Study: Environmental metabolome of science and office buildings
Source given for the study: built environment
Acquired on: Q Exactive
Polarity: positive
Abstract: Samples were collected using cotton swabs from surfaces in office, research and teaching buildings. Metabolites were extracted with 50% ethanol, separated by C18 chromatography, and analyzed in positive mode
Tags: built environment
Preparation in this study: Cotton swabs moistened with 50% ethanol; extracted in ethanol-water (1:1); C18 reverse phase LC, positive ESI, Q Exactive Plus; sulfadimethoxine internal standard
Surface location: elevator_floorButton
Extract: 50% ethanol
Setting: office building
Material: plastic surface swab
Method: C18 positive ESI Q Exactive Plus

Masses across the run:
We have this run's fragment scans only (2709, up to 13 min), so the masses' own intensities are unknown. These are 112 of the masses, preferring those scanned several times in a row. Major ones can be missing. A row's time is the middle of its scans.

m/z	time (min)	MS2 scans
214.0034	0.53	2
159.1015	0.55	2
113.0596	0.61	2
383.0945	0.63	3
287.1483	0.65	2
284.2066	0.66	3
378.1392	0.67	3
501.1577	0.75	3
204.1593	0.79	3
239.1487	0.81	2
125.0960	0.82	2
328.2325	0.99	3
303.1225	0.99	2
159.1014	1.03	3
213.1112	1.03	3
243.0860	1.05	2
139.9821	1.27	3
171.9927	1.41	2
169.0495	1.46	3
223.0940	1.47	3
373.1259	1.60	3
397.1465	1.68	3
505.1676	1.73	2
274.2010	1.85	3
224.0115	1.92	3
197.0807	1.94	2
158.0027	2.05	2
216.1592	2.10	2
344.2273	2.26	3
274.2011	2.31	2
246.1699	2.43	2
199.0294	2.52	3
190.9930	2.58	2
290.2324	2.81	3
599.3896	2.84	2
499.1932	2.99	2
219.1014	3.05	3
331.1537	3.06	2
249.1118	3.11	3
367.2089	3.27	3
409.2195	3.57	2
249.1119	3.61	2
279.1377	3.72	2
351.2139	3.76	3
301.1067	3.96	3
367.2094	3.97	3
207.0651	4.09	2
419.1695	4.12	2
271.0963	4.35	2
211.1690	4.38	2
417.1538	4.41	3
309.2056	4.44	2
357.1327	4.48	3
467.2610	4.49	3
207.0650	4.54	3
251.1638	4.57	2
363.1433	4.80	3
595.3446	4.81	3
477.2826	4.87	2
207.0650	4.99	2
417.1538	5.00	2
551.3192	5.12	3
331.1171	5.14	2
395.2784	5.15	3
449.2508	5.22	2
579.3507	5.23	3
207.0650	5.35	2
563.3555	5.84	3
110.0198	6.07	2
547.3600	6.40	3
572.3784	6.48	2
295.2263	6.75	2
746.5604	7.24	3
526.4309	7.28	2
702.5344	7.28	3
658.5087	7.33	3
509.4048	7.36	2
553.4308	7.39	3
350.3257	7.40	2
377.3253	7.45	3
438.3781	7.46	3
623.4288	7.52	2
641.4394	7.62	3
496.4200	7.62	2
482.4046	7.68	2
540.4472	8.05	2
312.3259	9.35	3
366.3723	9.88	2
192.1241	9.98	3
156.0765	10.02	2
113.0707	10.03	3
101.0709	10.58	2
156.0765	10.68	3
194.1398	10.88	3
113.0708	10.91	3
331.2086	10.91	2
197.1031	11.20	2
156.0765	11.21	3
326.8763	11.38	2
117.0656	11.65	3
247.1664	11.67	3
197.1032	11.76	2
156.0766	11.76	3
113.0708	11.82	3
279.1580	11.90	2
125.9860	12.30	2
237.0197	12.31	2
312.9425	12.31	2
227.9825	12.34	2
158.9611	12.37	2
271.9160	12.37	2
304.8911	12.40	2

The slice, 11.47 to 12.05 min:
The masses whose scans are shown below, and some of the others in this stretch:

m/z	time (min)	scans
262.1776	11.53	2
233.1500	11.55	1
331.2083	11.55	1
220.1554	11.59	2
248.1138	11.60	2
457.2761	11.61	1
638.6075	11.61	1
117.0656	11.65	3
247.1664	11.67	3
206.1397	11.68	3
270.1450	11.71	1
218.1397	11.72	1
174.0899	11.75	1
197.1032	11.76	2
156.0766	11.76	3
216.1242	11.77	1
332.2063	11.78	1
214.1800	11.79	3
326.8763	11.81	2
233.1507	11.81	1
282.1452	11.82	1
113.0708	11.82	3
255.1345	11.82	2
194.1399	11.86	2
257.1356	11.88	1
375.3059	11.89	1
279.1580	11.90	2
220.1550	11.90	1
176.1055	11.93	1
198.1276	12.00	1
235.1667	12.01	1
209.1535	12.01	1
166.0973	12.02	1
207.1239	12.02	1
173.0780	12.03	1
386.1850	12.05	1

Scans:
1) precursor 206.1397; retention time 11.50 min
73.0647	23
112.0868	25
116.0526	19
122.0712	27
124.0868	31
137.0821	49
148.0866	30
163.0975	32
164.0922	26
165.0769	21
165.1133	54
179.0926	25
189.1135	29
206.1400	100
Ion formula probably C10H16N5+.
Peak formulas, by exact mass:
112.0868: C5H10N3+ loss of C5H6N2
122.0712: C6H8N3+ loss of C4H8N2
124.0868: C6H10N3+ loss of C4H6N2
137.0821: C6H9N4+ loss of C4H7N
148.0866: C8H10N3+ loss of C2H6N2
163.0975: C8H11N4+ loss of C2H5N
164.0922: C7H10N5+ loss of C3H6
165.1133: C8H13N4+ loss of C2H3N
189.1135: C10H13N4+ loss of NH3
206.1400: precursor

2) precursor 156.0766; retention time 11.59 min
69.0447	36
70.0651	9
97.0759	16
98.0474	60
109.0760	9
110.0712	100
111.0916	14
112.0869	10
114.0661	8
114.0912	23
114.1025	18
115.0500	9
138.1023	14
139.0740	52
[M+H]+ of C6H9N3O2, probably histidine, NC(Cc1c[nH]cn1)C(=O)O.
Peak formulas, by exact mass:
69.0447: C3H5N2+ loss of C3H5NO2
70.0651: C4H8N+ loss of C2H2N2O2
97.0759: C5H9N2+ loss of CHNO2
110.0712: C5H8N3+ histidine immonium
112.0869: C5H10N3+ loss of CO2
114.0661: C4H8N3O+ loss of C2H2O
115.0500: C4H7N2O2+ loss of C2H3N
139.0740: C6H9N3O+•
Candidates for C6H9N3O2 [M+H]+, with the chance of each:
histidine, NC(Cc1c[nH]cn1)C(=O)O 0.76
not listed 0.24

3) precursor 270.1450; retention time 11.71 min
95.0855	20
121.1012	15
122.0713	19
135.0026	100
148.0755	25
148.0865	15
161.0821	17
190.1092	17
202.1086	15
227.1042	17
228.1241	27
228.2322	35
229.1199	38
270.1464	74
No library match. Formula: undetermined. Fragments with one fitting formula: 161.0821 C8H9N4+, 148.0865 C8H10N3+, 122.0713 C6H8N3+, 121.1012 C9H13+, 95.0855 C7H11+.

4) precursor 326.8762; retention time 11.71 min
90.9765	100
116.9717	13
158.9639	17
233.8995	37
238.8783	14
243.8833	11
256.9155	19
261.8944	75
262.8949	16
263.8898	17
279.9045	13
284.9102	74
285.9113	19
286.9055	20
Likely inorganic or metal-containing ion.

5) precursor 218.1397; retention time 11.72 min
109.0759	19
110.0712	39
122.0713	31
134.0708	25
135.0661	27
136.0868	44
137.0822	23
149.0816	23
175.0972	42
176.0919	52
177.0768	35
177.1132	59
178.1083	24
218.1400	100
Ion formula probably C11H16N5+. A better scan would help confirm this.
Peak formulas, by exact mass:
109.0759: C6H9N2+
110.0712: C5H8N3+
122.0713: C6H8N3+ loss of C5H8N2
134.0708: C7H8N3+ loss of C4H8N2
135.0661: C6H7N4+ loss of C5H9N
136.0868: C7H10N3+ loss of C4H6N2
137.0822: C6H9N4+ loss of C5H7N
149.0816: C7H9N4+ loss of C4H7N
175.0972: C9H11N4+ loss of C2H5N
176.0919: C8H10N5+ loss of C3H6
178.1083: C8H12N5+ loss of C3H4
218.1400: precursor

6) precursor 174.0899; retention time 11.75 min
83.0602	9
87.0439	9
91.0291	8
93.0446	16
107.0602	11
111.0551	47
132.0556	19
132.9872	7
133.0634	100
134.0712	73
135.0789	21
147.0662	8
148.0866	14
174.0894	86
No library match. Formula: undetermined. Fragments with one fitting formula: 147.0662 C7H7N4+, 134.0712 C7H8N3+, 132.0556 C7H6N3+, 107.0602 C6H7N2+.

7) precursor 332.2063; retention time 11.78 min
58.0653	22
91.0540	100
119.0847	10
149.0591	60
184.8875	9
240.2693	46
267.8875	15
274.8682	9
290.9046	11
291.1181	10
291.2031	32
Ion formula probably C16H30NO6+. The call may need more than this one scan.
Peak formulas, by exact mass:
58.0653: C3H8N+
91.0540: C7H7+
119.0847: C9H11+
149.0591: C9H9O2+

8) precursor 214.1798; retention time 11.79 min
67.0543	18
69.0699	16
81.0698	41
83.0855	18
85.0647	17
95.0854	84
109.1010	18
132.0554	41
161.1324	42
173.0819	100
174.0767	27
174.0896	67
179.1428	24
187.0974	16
Likely formula C12H20O2 ([M+NH4]+, ion C12H24NO2+).
Peak formulas, by exact mass:
67.0543: C5H7+
69.0699: C5H9+
81.0698: C6H9+
83.0855: C6H11+
85.0647: C5H9O+
95.0854: C7H11+
109.1010: C8H13+
161.1324: C12H17+ loss of 2 H2O + NH3
179.1428: C12H19O+ loss of H2O + NH3

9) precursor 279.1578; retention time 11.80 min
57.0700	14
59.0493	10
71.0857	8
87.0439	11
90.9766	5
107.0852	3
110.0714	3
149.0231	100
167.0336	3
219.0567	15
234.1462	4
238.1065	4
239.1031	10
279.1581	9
Likely formula C16H22O4 ([M+H]+, ion C16H23O4+). A better scan would help confirm this.
Peak formulas, by exact mass:
57.0700: C4H9+
59.0493: C3H7O+
71.0857: C5H11+
87.0439: C4H7O2+
149.0231: C8H5O3+
279.1581: precursor
Candidates for C16H22O4 [M+H]+, with the chance of each:
Octyl hydrogen phthalate, CCCCCCCCOC(=O)c1ccccc1C(=O)O 0.20
Diisobutyl phthalate, CC(C)COC(=O)c1ccccc1C(=O)OCC(C)C 0.06
MEHP, CCCCC(CC)COC(=O)c1ccccc1C(=O)O 0.05
Dibutyl phthalate, CCCCOC(=O)c1ccccc1C(=O)OCCCC 0.04
not listed 0.65

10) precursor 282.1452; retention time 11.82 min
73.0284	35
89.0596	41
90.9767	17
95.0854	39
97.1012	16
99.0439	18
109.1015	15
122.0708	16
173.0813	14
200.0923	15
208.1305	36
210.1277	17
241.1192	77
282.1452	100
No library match. Formula: undetermined. Fragments with one fitting formula: 122.0708 C6H8N3+, 109.1015 C8H13+, 99.0439 C5H7O2+, 97.1012 C7H13+, 95.0854 C7H11+, 89.0596 C4H9O2+, 73.0284 C3H5O2+.

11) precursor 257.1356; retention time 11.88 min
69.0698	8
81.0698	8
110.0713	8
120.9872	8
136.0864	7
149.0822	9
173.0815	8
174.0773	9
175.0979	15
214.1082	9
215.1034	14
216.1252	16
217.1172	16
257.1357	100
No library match. Formula: undetermined. Fragments with one fitting formula: 149.0822 C7H9N4+, 136.0864 C7H10N3+, 110.0713 C5H8N3+, 81.0698 C6H9+, 69.0698 C5H9+.

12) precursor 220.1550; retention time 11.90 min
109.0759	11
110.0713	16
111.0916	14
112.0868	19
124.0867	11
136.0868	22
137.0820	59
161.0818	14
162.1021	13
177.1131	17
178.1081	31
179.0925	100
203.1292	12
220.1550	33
Ion formula probably C11H18N5+.
Peak formulas, by exact mass:
109.0759: C6H9N2+
110.0713: C5H8N3+
111.0916: C6H11N2+
112.0868: C5H10N3+
124.0867: C6H10N3+ loss of C5H8N2
136.0868: C7H10N3+ loss of C4H8N2
137.0820: C6H9N4+ loss of C5H9N
161.0818: C8H9N4+ loss of C3H9N
162.1021: C9H12N3+ loss of C2H6N2
178.1081: C8H12N5+ loss of C3H6
203.1292: C11H15N4+ loss of NH3
220.1550: precursor

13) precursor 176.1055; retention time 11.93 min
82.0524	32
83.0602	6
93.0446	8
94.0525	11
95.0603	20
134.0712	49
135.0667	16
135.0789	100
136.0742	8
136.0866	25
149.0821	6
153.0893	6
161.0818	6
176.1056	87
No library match. Formula: undetermined. Fragments with one fitting formula: 161.0818 C8H9N4+, 149.0821 C7H9N4+, 136.0866 C7H10N3+, 135.0667 C6H7N4+, 134.0712 C7H8N3+.

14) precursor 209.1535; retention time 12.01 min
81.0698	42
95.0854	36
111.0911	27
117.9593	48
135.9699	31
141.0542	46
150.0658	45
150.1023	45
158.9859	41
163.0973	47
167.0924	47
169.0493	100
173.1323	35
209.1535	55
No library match. Formula: undetermined. Neutral losses: 2 H2O to 173.1323. Fragments with one fitting formula: 150.1023 C8H12N3+, 95.0854 C7H11+, 81.0698 C6H9+.

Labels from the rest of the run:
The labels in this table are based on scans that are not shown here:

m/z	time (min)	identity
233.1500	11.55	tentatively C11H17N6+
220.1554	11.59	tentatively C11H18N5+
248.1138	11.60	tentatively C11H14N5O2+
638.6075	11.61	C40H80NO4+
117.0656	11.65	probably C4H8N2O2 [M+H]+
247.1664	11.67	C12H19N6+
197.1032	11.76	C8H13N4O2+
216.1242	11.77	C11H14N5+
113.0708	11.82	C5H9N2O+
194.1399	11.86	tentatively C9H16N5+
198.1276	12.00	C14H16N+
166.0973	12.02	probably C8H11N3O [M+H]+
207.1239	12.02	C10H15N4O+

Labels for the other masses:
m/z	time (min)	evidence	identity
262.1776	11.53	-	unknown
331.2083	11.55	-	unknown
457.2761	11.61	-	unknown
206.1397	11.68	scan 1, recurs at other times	tentatively C10H16N5+ (perhaps background, or a peak's tail)
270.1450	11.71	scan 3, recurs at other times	unknown (perhaps background, or a peak's tail)
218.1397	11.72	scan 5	tentatively C11H16N5+
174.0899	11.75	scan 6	unknown
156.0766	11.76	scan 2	likely histidine, C6H9N3O2 [M+H]+
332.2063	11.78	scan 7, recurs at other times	tentatively C16H30NO6+ (perhaps background, or a peak's tail)
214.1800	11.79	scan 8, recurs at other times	probably C12H20O2 [M+NH4]+ (perhaps background, or a peak's tail)
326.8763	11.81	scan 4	probably an inorganic or metal-containing ion
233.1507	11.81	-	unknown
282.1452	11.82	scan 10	unknown
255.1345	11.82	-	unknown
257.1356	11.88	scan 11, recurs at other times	unknown (perhaps background, or a peak's tail)
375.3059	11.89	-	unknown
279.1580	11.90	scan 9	probably C16H22O4 [M+H]+
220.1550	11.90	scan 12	tentatively C11H18N5+
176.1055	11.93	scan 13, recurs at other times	unknown (perhaps background, or a peak's tail)
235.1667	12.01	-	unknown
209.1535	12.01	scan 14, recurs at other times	unknown (perhaps background, or a peak's tail)
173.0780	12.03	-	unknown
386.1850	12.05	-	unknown